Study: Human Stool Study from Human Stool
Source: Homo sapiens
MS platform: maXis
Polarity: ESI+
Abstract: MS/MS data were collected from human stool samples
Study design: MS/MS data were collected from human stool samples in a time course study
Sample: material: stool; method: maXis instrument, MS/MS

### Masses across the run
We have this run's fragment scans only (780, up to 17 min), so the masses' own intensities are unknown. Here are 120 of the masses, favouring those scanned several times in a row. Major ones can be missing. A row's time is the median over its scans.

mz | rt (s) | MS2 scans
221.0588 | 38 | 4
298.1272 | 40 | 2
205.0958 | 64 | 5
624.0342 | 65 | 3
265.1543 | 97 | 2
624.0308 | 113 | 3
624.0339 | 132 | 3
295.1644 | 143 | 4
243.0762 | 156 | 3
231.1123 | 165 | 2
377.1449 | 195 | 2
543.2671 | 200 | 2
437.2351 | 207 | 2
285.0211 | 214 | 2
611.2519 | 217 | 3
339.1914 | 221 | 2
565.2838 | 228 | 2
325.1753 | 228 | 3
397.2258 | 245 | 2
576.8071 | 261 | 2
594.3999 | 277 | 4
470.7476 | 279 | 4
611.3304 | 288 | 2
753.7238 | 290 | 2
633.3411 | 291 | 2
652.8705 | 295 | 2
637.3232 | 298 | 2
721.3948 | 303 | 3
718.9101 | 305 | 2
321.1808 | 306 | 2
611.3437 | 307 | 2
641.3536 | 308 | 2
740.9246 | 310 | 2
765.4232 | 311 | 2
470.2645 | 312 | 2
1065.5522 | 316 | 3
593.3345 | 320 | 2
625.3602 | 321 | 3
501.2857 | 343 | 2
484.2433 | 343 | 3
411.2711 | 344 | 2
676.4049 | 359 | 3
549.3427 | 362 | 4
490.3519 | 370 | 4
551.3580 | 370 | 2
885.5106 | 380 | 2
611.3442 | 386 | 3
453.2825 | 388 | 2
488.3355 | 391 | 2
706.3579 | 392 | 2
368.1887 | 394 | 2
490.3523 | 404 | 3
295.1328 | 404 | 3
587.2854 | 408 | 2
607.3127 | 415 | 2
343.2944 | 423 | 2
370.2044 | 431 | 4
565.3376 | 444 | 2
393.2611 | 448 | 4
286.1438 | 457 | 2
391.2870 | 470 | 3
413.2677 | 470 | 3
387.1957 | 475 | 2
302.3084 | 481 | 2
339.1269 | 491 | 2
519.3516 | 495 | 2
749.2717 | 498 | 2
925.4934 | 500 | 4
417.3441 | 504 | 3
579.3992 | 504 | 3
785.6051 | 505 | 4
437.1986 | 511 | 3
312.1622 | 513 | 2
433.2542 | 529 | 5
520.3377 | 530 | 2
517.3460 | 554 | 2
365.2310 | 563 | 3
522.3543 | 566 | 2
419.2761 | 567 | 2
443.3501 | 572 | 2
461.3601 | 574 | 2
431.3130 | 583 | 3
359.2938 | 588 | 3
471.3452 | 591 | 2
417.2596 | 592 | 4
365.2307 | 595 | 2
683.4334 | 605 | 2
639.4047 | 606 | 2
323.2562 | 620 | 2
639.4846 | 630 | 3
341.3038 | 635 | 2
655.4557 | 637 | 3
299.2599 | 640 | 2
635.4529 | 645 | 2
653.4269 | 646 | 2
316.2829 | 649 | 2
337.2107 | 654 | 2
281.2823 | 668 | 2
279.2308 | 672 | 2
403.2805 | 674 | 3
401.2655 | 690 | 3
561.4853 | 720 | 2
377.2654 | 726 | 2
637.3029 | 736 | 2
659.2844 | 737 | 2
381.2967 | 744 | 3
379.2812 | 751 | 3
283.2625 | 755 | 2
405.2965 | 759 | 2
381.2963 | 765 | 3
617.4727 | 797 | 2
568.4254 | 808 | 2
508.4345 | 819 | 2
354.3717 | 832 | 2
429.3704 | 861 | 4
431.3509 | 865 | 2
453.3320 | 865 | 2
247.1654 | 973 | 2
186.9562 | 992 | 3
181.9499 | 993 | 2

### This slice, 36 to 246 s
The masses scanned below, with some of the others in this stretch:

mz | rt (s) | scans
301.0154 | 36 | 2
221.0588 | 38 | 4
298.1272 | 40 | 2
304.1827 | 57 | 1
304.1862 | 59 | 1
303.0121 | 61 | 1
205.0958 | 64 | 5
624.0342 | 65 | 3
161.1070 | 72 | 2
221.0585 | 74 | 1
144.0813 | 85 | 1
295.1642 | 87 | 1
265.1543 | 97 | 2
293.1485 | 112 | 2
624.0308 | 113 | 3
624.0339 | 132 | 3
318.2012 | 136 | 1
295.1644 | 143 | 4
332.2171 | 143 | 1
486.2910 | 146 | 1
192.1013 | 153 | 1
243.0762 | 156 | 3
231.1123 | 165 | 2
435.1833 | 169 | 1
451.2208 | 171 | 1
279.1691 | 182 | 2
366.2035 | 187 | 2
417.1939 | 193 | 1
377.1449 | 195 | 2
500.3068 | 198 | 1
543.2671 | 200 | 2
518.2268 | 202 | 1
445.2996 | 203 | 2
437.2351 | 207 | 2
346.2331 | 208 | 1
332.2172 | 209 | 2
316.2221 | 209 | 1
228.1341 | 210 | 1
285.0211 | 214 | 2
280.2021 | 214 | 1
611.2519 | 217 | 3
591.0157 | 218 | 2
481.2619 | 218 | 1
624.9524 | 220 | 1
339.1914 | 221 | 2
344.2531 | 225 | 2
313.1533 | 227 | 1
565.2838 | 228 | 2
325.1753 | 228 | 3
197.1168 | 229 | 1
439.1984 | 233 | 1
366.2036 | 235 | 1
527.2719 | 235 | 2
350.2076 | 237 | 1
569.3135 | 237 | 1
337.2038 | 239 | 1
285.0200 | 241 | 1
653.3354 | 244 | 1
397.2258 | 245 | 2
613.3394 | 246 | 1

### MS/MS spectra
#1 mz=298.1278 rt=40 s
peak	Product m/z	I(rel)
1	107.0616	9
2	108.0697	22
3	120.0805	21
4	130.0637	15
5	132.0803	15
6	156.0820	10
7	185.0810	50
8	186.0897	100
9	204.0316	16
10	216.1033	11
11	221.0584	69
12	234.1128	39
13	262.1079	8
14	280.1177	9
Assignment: Tentative composition C14H20NO6+. Another ion of the same compound would help confirm this. Estimated probability 0.55.
Fragment ions:
280.1177 C14H18NO5+ loss of H2O
262.1079 C14H16NO4+ loss of 2 H2O
234.1128 C13H16NO3+ loss of CH2O2 + H2O
216.1033 C13H14NO2+
186.0897 C12H12NO+
185.0810 C9H13O4+
156.0820 C11H10N+
132.0803 C9H10N+
130.0637 C9H8N+
120.0805 C8H10N+

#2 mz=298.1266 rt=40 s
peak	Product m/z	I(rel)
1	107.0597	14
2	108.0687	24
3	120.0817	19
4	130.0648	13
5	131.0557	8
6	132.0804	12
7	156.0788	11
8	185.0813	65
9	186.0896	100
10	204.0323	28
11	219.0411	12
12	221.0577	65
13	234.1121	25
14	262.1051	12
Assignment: Tentative composition C14H20NO6+. Another ion of the same compound would help confirm this. Estimated probability 0.54.
Fragment ions:
262.1051 C14H16NO4+ loss of 2 H2O
234.1121 C13H16NO3+ loss of CH2O2 + H2O
186.0896 C12H12NO+
185.0813 C9H13O4+
132.0804 C9H10N+
130.0648 C9H8N+
120.0817 C8H10N+

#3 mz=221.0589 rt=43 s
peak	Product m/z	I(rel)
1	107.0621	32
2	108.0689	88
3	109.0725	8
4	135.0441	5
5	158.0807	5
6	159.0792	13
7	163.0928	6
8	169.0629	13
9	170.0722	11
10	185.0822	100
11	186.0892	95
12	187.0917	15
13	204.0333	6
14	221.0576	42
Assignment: Likely formula C10H9ClN4 ([M+H]+, ion C10H10ClN4+). This scan alone may not settle the call. Estimated probability 0.91.
Fragment ions:
221.0576 precursor
204.0333 C10H7ClN3+ loss of NH3
185.0822 C10H9N4+ loss of HCl
170.0722 C10H8N3+ loss of H2ClN
107.0621 C6H7N2+
Chance of each structure for C10H9ClN4 [M+H]+:
4-N-(6-chloropyridazin-3-yl)benzene-1,4-diamine, Nc1ccc(Nc2ccc(Cl)nn2)cc1, p=0.26
4-N-(5-chloropyrimidin-2-yl)benzene-1,4-diamine, Nc1ccc(Nc2ncc(Cl)cn2)cc1, p=0.04
Nc1ccc(Nc2nccc(Cl)n2)cc1 (in silico), p=0.03
something else, p=0.67

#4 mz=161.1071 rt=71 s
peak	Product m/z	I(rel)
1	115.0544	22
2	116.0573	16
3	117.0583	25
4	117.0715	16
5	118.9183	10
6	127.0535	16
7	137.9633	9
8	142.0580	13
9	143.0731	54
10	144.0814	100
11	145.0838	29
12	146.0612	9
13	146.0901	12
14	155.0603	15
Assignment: Likely Tryptamine, NCCc1c[nH]c2ccccc12 (C10H12N2, [M+H]+). Estimated probability 0.77. Likely class: Indoles and derivatives.
Fragment ions:
144.0814 C10H10N+ loss of NH3
117.0715 C9H9+ loss of CH4N2
115.0544 C9H7+ loss of CH6N2
Chance of each structure for C10H12N2 [M+H]+:
Tryptamine, NCCc1c[nH]c2ccccc12, p=0.77
something else, p=0.23

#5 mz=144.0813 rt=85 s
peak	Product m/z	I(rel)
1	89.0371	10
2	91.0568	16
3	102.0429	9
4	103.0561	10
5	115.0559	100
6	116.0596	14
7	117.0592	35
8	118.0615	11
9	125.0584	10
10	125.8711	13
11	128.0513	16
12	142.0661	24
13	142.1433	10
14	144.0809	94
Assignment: Composition C10H10N+; not identified further. Estimated probability 1.00. Likely class: Indoles and derivatives.
Fragment ions:
144.0809 precursor
128.0513 C9H6N+ loss of CH4
115.0559 C9H7+ loss of CH3N
103.0561 C8H7+ loss of C2H3N
89.0371 C7H5+ loss of C3H5N

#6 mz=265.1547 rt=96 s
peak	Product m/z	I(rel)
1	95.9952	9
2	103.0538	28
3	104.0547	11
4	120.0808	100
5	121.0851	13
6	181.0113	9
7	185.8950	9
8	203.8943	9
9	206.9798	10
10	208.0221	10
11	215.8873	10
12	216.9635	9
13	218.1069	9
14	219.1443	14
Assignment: Tentative composition C14H21N2O3+. Estimated probability 0.53.
Fragment ions:
120.0808 C8H10N+
103.0538 C8H7+

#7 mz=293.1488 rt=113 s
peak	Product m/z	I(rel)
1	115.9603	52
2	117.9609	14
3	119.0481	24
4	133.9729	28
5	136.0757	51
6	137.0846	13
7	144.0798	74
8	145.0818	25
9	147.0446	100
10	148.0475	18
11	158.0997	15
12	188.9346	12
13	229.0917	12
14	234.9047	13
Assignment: Composition C15H21N2O4+; not identified further. This scan alone may not settle the call. Estimated probability 0.93.
Fragment ions:
147.0446 C9H7O2+
144.0798 C10H10N+
136.0757 C8H10NO+
119.0481 C8H7O+

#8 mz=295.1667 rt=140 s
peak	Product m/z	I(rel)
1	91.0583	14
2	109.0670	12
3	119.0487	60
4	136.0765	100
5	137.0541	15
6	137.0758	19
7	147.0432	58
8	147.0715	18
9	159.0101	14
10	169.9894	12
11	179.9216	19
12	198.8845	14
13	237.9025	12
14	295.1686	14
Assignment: Likely formula C15H22N2O4 ([M+H]+, ion C15H23N2O4+). Estimated probability 0.85. Likely class: Carboxylic acids and derivatives. This scan alone may not settle the call.
Fragment ions:
295.1686 precursor
147.0432 C9H7O2+
137.0541 C3H9N2O4+
136.0765 C8H10NO+
119.0487 C8H7O+

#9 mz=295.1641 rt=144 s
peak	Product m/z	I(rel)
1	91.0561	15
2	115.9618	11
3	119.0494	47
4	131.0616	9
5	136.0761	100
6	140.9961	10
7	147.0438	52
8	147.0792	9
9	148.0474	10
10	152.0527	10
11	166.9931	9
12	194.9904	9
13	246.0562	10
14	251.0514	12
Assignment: Tentative composition C15H23N2O4+. Estimated probability 0.66. Likely class: Carboxylic acids and derivatives.
Fragment ions:
147.0792 C10H11O+
147.0438 C9H7O2+
136.0761 C8H10NO+
131.0616 C8H7N2+
119.0494 C8H7O+
91.0561 C7H7+

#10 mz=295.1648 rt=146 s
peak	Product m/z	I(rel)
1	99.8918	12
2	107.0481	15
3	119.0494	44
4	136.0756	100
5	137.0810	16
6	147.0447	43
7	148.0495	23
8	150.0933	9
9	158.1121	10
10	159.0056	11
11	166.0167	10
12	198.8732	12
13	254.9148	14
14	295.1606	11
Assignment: Likely formula C15H22N2O4 ([M+H]+, ion C15H23N2O4+). Estimated probability 0.83.
Fragment ions:
150.0933 C9H12NO+
147.0447 C9H7O2+
136.0756 C8H10NO+
119.0494 C8H7O+
107.0481 C7H7O+

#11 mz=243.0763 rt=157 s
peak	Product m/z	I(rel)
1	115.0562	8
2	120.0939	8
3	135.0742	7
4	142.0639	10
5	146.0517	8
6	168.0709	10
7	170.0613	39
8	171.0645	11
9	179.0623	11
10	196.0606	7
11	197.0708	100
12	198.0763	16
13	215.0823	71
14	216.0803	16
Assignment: Probably not a sample metabolite as such: calcium adduct ion, CaC10H16N2ONa+. Estimated probability 0.69.

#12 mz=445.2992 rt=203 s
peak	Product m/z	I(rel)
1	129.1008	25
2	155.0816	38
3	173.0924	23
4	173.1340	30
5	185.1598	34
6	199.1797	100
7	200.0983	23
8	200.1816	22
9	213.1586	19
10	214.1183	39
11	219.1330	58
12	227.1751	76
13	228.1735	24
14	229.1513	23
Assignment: Likely formula C21H40N4O6 ([M+H]+, ion C21H41N4O6+). This scan alone may not settle the call. Estimated probability 0.90.
Fragment ions:
227.1751 C12H23N2O2+
219.1330 C9H19N2O4+
214.1183 C9H16N3O3+
213.1586 C11H21N2O2+
199.1797 C11H23N2O+
173.1340 C13H17+
173.0924 C7H13N2O3+
155.0816 C7H11N2O2+
129.1008 C6H13N2O+

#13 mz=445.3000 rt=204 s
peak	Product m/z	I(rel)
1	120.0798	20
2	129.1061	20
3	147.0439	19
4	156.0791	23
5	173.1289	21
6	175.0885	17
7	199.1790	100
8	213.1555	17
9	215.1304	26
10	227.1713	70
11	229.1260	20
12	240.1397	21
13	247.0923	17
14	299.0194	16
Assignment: Likely formula C21H40N4O6 ([M+H]+, ion C21H41N4O6+). This scan alone may not settle the call. Estimated probability 0.92.
Fragment ions:
247.0923 C9H15N2O6+
240.1397 C16H18NO+
199.1790 C11H23N2O+
175.0885 C10H11N2O+
173.1289 C8H17N2O2+
156.0791 C11H10N+
147.0439 C9H7O2+
120.0798 C8H10N+

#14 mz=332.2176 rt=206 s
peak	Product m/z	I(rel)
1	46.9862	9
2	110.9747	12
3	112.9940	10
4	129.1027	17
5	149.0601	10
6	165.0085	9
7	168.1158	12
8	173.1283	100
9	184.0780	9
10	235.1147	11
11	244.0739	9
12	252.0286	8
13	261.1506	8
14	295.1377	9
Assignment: Tentative composition C15H30N3O5+. This scan alone may not settle the call. Estimated probability 0.76.
Fragment ions:
173.1283 C8H17N2O2+
149.0601 C9H9O2+
129.1027 C6H13N2O+
Chance of each structure for C15H29N3O5 [M+H]+:
Ser-Leu-Leu, CC(C)CC(NC(=O)C(CC(C)C)NC(=O)C(N)CO)C(=O)O, p=0.11
Thr-Val-Leu, CC(C)CC(NC(=O)C(NC(=O)C(N)C(C)O)C(C)C)C(=O)O, p=0.08
Ser-Ile-Ile, CCC(C)C(NC(=O)C(NC(=O)C(N)CO)C(C)CC)C(=O)O, p=0.06
Ser-Leu-Ile, CCC(C)C(NC(=O)C(CC(C)C)NC(=O)C(N)CO)C(=O)O, p=0.03
Ser-Ile-Leu, CCC(C)C(NC(=O)C(N)CO)C(=O)NC(CC(C)C)C(=O)O, p=0.03
something else, p=0.69

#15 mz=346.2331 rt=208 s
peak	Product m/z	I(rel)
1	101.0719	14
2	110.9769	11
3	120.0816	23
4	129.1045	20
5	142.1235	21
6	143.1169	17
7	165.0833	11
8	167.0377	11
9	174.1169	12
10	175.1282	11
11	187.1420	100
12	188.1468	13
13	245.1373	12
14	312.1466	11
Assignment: Tentative composition C21H32NO3+. This scan alone may not settle the call. Much of the strong signal is not assigned to this ion.

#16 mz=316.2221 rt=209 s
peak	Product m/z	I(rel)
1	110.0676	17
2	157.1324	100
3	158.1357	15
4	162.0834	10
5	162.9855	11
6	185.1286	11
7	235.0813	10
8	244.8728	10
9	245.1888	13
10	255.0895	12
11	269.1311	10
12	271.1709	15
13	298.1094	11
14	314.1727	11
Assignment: Likely formula C15H29N3O4 ([M+H]+, ion C15H30N3O4+). This scan alone may not settle the call. Estimated probability 0.73.
Fragment ions:
185.1286 C9H17N2O2+
157.1324 C8H17N2O+
Chance of each structure for C15H29N3O4 [M+H]+:
Ala-Ile-Ile, CCC(C)C(NC(=O)C(NC(=O)C(C)N)C(C)CC)C(=O)O, p=0.10
Leu-Ala-Leu, CC(C)CC(N)C(=O)NC(C)C(=O)NC(CC(C)C)C(=O)O, p=0.09
Ala-Leu-Leu, CC(C)CC(NC(=O)C(CC(C)C)NC(=O)C(C)N)C(=O)O, p=0.09
Ala-Leu-Ile, CCC(C)C(NC(=O)C(CC(C)C)NC(=O)C(C)N)C(=O)O, p=0.07
Ala-Ile-Leu, CCC(C)C(NC(=O)C(C)N)C(=O)NC(CC(C)C)C(=O)O, p=0.05
something else, p=0.60

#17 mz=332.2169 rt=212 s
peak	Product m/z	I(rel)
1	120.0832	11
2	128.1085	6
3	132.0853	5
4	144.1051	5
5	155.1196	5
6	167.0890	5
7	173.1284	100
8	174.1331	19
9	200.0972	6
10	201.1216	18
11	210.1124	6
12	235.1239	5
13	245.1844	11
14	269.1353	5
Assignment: Likely formula C15H29N3O5 ([M+H]+, ion C15H30N3O5+). Estimated probability 0.93. Likely class: Carboxylic acids and derivatives. This scan alone may not settle the call.
Fragment ions:
245.1844 C12H25N2O3+ loss of C3H5NO2
201.1216 C9H17N2O3+
173.1284 C8H17N2O2+
155.1196 C8H15N2O+
128.1085 C7H14NO+

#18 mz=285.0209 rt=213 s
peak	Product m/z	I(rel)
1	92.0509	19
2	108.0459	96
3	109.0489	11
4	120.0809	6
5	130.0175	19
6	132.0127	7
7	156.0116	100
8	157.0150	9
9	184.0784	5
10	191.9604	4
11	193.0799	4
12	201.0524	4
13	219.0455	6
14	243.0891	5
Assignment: Likely Sulfachloropyridazine, Nc1ccc(S(=O)(=O)Nc2ccc(Cl)nn2)cc1 (C10H9ClN4O2S, [M+H]+). Estimated probability 0.81. Likely class: Benzene and substituted derivatives.
Fragment ions:
156.0116 C6H6NO2S+ (piece *S(=O)(=O)c1ccc(N)cc1)
132.0127 C4H6NO2S+
130.0175 C4H5ClN3+ (piece *Nc1ccc(Cl)nn1)
120.0809 C8H10N+
108.0459 C6H6NO+
92.0509 C6H6N+ (piece *c1ccc(N)cc1)
Chance of each structure for C10H9ClN4O2S [M+H]+:
Sulfachloropyridazine, Nc1ccc(S(=O)(=O)Nc2ccc(Cl)nn2)cc1, p=0.81
Sulfaclozine, Nc1ccc(S(=O)(=O)Nc2cncc(Cl)n2)cc1, p=0.06
something else, p=0.13

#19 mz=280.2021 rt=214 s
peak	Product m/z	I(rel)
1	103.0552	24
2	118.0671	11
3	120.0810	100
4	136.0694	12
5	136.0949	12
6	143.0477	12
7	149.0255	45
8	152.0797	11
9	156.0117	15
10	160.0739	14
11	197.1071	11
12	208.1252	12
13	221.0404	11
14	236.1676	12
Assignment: Candidate ion formulas, none certain: C20H26N+, score 0.18.

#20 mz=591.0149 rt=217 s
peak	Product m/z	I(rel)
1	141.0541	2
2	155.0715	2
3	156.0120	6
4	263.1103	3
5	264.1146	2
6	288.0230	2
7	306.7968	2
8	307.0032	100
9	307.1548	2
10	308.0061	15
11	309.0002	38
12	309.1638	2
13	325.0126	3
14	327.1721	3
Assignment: Elutes with scan 18, and the two masses fit one molecule, C10H9ClN4O2S, as [M+H]+ there and [2M+Na]+ here. That would make the ion C20H18Cl2N8NaO4S2+.

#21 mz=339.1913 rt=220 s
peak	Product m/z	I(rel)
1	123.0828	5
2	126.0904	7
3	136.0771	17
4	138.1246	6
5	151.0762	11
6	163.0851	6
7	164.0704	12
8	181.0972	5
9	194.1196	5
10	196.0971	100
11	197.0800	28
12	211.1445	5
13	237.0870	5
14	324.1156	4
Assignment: Candidate ion formulas, none certain: C17H27N2O5+, score 0.28.

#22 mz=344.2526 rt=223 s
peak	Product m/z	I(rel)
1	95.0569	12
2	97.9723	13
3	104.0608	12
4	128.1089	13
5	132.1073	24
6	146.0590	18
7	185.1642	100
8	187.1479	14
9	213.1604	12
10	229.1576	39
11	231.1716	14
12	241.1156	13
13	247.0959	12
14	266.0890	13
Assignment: Likely formula C17H33N3O4 ([M+H]+, ion C17H34N3O4+). This scan alone may not settle the call. Estimated probability 0.91.
Fragment ions:
231.1716 C11H23N2O3+
229.1576 C16H21O+
213.1604 C11H21N2O2+
187.1479 C14H19+
185.1642 C10H21N2O+
146.0590 C9H8NO+
128.1089 C7H14NO+
Chance of each structure for C17H33N3O4 [M+H]+:
Val-Ile-Ile, CCC(C)C(NC(=O)C(NC(=O)C(N)C(C)C)C(C)CC)C(=O)O, p=0.05
Val-Leu-Ile, CCC(C)C(NC(=O)C(CC(C)C)NC(=O)C(N)C(C)C)C(=O)O, p=0.04
Val-Ile-Leu, CCC(C)C(NC(=O)C(N)C(C)C)C(=O)NC(CC(C)C)C(=O)O, p=0.04
something else, p=0.87

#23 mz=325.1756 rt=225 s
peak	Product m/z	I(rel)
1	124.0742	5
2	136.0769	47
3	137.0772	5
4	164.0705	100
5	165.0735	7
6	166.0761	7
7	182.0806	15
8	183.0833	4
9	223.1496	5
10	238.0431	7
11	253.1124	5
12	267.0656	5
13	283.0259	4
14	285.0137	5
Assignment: Tentative composition C16H25N2O5+. The call may need more than this one scan. Estimated probability 0.66.
Fragment ions:
182.0806 C9H12NO3+
164.0705 C9H10NO2+
136.0769 C8H10NO+
124.0742 C7H10NO+

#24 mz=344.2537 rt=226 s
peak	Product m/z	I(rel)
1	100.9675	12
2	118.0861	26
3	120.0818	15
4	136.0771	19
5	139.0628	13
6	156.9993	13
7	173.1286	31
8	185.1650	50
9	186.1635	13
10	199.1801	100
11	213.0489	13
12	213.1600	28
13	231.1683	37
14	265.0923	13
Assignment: Likely formula C17H33N3O4 ([M+H]+, ion C17H34N3O4+). This scan alone may not settle the call. Estimated probability 0.90.
Fragment ions:
231.1683 C11H23N2O3+
213.1600 C11H21N2O2+
199.1801 C11H23N2O+
185.1650 C10H21N2O+
173.1286 C8H17N2O2+
136.0771 C8H10NO+
120.0818 C8H10N+
118.0861 C5H12NO2+
Chance of each structure for C17H33N3O4 [M+H]+:
Val-Ile-Ile, CCC(C)C(NC(=O)C(NC(=O)C(N)C(C)C)C(C)CC)C(=O)O, p=0.05
Val-Leu-Ile, CCC(C)C(NC(=O)C(CC(C)C)NC(=O)C(N)C(C)C)C(=O)O, p=0.04
Val-Ile-Leu, CCC(C)C(NC(=O)C(N)C(C)C)C(=O)NC(CC(C)C)C(=O)O, p=0.04
something else, p=0.87

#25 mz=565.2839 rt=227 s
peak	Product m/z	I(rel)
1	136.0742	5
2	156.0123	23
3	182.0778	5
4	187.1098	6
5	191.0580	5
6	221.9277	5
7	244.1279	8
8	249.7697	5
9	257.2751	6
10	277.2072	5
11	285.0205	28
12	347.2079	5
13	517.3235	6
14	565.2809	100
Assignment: Tentative composition C24H46NaO13+. Another ion of the same compound would help confirm this.

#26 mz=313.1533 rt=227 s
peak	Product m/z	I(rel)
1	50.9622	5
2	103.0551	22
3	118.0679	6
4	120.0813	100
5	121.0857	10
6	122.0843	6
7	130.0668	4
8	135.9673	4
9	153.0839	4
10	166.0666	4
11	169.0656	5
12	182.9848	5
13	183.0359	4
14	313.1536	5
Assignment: Tentatively Phe-Phe, NC(Cc1ccccc1)C(=O)NC(Cc1ccccc1)C(=O)O or a related isomer (C18H20N2O3, [M+H]+). Estimated probability 0.56. Likely class: Carboxylic acids and derivatives.
Fragment ions:
313.1536 precursor
169.0656 C12H9O+
166.0666 C12H8N+
130.0668 C9H8N+
120.0813 C8H10N+
103.0551 C8H7+

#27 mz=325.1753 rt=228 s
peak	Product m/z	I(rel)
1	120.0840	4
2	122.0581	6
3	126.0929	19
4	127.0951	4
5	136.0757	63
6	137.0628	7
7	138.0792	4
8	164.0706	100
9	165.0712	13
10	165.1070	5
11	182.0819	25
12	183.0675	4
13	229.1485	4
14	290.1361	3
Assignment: Tentative composition C16H25N2O5+. The call may need more than this one scan. Estimated probability 0.63.
Fragment ions:
182.0819 C9H12NO3+
164.0706 C9H10NO2+
136.0757 C8H10NO+
126.0929 C7H12NO+

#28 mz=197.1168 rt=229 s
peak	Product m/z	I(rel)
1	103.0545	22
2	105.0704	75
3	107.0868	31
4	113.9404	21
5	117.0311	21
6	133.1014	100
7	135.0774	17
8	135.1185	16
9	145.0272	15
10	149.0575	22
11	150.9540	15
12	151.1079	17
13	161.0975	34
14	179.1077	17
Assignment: [M+H]+ of C11H16O3; best candidate, uncertain: Loliolide, CC1(C)CC(O)CC2(C)OC(=O)C=C12. Much of the strong signal is not assigned to this ion.

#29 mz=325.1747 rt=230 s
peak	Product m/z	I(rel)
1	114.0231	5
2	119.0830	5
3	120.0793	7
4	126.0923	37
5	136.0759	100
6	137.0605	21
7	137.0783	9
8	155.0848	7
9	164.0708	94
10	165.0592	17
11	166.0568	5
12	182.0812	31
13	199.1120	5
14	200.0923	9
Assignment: Tentative composition C16H25N2O5+. The call may need more than this one scan. Estimated probability 0.66.
Fragment ions:
200.0923 C9H14NO4+
199.1120 C14H15O+
182.0812 C9H12NO3+
164.0708 C9H10NO2+
155.0848 C12H11+
137.0605 C8H9O2+
136.0759 C8H10NO+
126.0923 C7H12NO+
120.0793 C8H10N+
119.0830 C4H11N2O2+

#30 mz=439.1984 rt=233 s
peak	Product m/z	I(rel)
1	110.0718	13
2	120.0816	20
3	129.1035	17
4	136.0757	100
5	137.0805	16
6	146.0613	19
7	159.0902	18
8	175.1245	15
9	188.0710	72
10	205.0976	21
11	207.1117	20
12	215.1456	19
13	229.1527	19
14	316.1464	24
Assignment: Likely formula C23H26N4O5 ([M+H]+, ion C23H27N4O5+). This scan alone may not settle the call. Estimated probability 0.75.
Fragment ions:
316.1464 C20H18N3O+
229.1527 C11H21N2O3+
215.1456 C15H19O+
207.1117 C11H15N2O2+
205.0976 C11H13N2O2+
188.0710 C11H10NO2+
175.1245 C11H15N2+
159.0902 C10H11N2+
146.0613 C9H8NO+
136.0757 C8H10NO+
129.1035 C6H13N2O+
120.0816 C8H10N+
110.0718 C5H8N3+
Chance of each structure for C23H26N4O5 [M+H]+:
CC(NC(=O)C(N)Cc1ccc(O)cc1)C(=O)NC(Cc1c[nH]c2ccccc12)C(=O)O, p=0.22
CC(N)C(=O)NC(Cc1ccc(O)cc1)C(=O)NC(Cc1c[nH]c2ccccc12)C(=O)O, p=0.08
something else, p=0.70

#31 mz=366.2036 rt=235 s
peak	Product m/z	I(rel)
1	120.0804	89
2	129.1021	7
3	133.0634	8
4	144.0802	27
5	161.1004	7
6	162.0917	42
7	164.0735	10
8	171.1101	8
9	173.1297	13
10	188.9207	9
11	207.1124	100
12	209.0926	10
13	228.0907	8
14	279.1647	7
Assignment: Tentative composition C18H28N3O5+. This scan alone may not settle the call. Estimated probability 0.73.
Fragment ions:
209.0926 C10H13N2O3+
207.1124 C11H15N2O2+
173.1297 C8H17N2O2+
162.0917 C10H12NO+
144.0802 C10H10N+
129.1021 C6H13N2O+
120.0804 C8H10N+
Chance of each structure for C18H27N3O5 [M+H]+:
Ser-Leu-Phe, CC(C)CC(NC(=O)C(N)CO)C(=O)NC(Cc1ccccc1)C(=O)O, p=0.14
Leu-Ser-Phe, CC(C)CC(N)C(=O)NC(CO)C(=O)NC(Cc1ccccc1)C(=O)O, p=0.08
Thr-Val-Phe, CC(C)C(NC(=O)C(N)C(C)O)C(=O)NC(Cc1ccccc1)C(=O)O, p=0.04
Ser-Ile-Phe, CCC(C)C(NC(=O)C(N)CO)C(=O)NC(Cc1ccccc1)C(=O)O, p=0.03
something else, p=0.71

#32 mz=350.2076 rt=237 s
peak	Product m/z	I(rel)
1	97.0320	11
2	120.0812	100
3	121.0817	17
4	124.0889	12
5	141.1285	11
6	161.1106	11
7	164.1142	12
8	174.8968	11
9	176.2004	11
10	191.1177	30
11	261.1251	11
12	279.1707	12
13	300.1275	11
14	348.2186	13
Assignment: Likely formula C18H27N3O4 ([M+H]+, ion C18H28N3O4+). Estimated probability 0.77.
Fragment ions:
279.1707 C15H23N2O3+ loss of C3H5NO
261.1251 C14H17N2O3+ loss of C4H11NO
191.1177 C11H15N2O+
141.1285 C9H17O+
120.0812 C8H10N+
Chance of each structure for C18H27N3O4 [M+H]+:
Phe-Ala-Ile, CCC(C)C(NC(=O)C(C)NC(=O)C(N)Cc1ccccc1)C(=O)O, p=0.21
Ala-Phe-Leu, CC(C)CC(NC(=O)C(Cc1ccccc1)NC(=O)C(C)N)C(=O)O, p=0.07
something else, p=0.72

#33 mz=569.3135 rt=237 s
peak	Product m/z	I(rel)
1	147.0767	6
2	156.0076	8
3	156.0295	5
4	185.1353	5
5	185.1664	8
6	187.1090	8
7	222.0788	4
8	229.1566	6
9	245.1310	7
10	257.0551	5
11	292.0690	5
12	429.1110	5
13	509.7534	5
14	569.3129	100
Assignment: Tentative composition C24H50NaO13+. Another ion of the same compound would help confirm this.

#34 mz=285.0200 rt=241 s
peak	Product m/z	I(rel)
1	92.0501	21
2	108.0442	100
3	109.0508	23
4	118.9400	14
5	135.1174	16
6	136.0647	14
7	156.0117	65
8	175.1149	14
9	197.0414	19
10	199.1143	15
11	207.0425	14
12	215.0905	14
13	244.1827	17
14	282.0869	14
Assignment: Tentatively Sulfachloropyridazine, Nc1ccc(S(=O)(=O)Nc2ccc(Cl)nn2)cc1 or a related isomer (C10H9ClN4O2S, [M+H]+).

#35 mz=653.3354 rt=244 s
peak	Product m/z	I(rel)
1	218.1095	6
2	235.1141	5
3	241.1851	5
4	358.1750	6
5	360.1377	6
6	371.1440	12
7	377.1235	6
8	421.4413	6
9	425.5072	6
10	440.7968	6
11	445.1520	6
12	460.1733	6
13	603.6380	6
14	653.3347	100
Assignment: Tentative composition C28H54NaO15+. Another ion of the same compound would help confirm this.

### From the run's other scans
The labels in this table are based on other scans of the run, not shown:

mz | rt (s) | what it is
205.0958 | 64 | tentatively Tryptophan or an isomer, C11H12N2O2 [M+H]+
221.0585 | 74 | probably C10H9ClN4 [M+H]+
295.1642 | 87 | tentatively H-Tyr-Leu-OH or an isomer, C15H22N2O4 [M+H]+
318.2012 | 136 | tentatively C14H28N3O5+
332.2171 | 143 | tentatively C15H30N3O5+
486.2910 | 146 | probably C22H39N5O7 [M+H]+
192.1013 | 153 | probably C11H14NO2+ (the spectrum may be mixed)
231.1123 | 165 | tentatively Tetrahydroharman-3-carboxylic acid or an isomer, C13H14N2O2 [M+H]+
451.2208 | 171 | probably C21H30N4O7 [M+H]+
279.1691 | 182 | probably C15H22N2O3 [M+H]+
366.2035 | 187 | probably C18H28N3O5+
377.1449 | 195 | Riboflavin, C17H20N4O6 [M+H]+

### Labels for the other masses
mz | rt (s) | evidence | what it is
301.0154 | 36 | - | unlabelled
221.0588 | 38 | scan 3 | probably C10H9ClN4 [M+H]+
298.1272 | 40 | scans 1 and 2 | tentatively C14H20NO6+
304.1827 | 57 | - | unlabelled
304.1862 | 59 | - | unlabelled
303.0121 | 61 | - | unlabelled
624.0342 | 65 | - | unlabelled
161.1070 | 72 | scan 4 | likely Tryptamine, C10H12N2 [M+H]+
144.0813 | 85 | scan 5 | C10H10N+
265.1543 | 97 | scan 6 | tentatively C14H21N2O3+
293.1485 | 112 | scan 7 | probably C15H21N2O4+
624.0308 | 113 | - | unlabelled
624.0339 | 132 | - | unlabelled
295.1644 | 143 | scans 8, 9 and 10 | probably C15H22N2O4 [M+H]+
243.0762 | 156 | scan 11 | probably a calcium adduct ion
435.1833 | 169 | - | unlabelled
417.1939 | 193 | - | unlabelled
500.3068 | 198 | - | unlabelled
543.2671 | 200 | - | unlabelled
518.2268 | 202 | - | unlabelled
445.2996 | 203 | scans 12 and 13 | probably C21H40N4O6 [M+H]+
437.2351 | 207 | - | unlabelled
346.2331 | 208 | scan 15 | tentatively C21H32NO3+ (the spectrum may be mixed)
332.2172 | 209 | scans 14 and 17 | probably C15H29N3O5 [M+H]+
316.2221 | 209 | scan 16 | probably C15H29N3O4 [M+H]+
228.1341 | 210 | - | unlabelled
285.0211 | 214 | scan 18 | likely Sulfachloropyridazine, C10H9ClN4O2S [M+H]+, often an added standard
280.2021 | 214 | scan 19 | unlabelled
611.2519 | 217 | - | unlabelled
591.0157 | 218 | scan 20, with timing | probably [2M+Na]+ of the molecule that gives 285.0211 (likely Sulfachloropyridazine), often an added standard
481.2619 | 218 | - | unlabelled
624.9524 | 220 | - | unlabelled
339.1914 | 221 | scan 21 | unlabelled
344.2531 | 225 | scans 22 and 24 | probably C17H33N3O4 [M+H]+
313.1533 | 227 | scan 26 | tentatively Phe-Phe or an isomer, C18H20N2O3 [M+H]+
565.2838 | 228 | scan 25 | tentatively C24H46NaO13+
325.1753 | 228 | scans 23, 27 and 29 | tentatively C16H25N2O5+
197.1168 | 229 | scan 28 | tentatively Loliolide, C11H16O3 [M+H]+ (the spectrum may be mixed)
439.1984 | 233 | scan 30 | probably C23H26N4O5 [M+H]+
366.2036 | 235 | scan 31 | tentatively C18H28N3O5+
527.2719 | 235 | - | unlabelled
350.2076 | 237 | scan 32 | probably C18H27N3O4 [M+H]+
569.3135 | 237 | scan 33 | tentatively C24H50NaO13+
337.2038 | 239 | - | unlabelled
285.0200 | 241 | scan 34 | tentatively Sulfachloropyridazine or an isomer, C10H9ClN4O2S [M+H]+, often an added standard
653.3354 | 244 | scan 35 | tentatively C28H54NaO15+
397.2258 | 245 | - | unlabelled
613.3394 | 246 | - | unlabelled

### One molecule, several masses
- At 214 s, 2 masses probably come from one molecule, likely Sulfachloropyridazine (C10H9ClN4O2S), often an added standard: 285.0211 [M+H]+ and 591.0157 [2M+Na]+.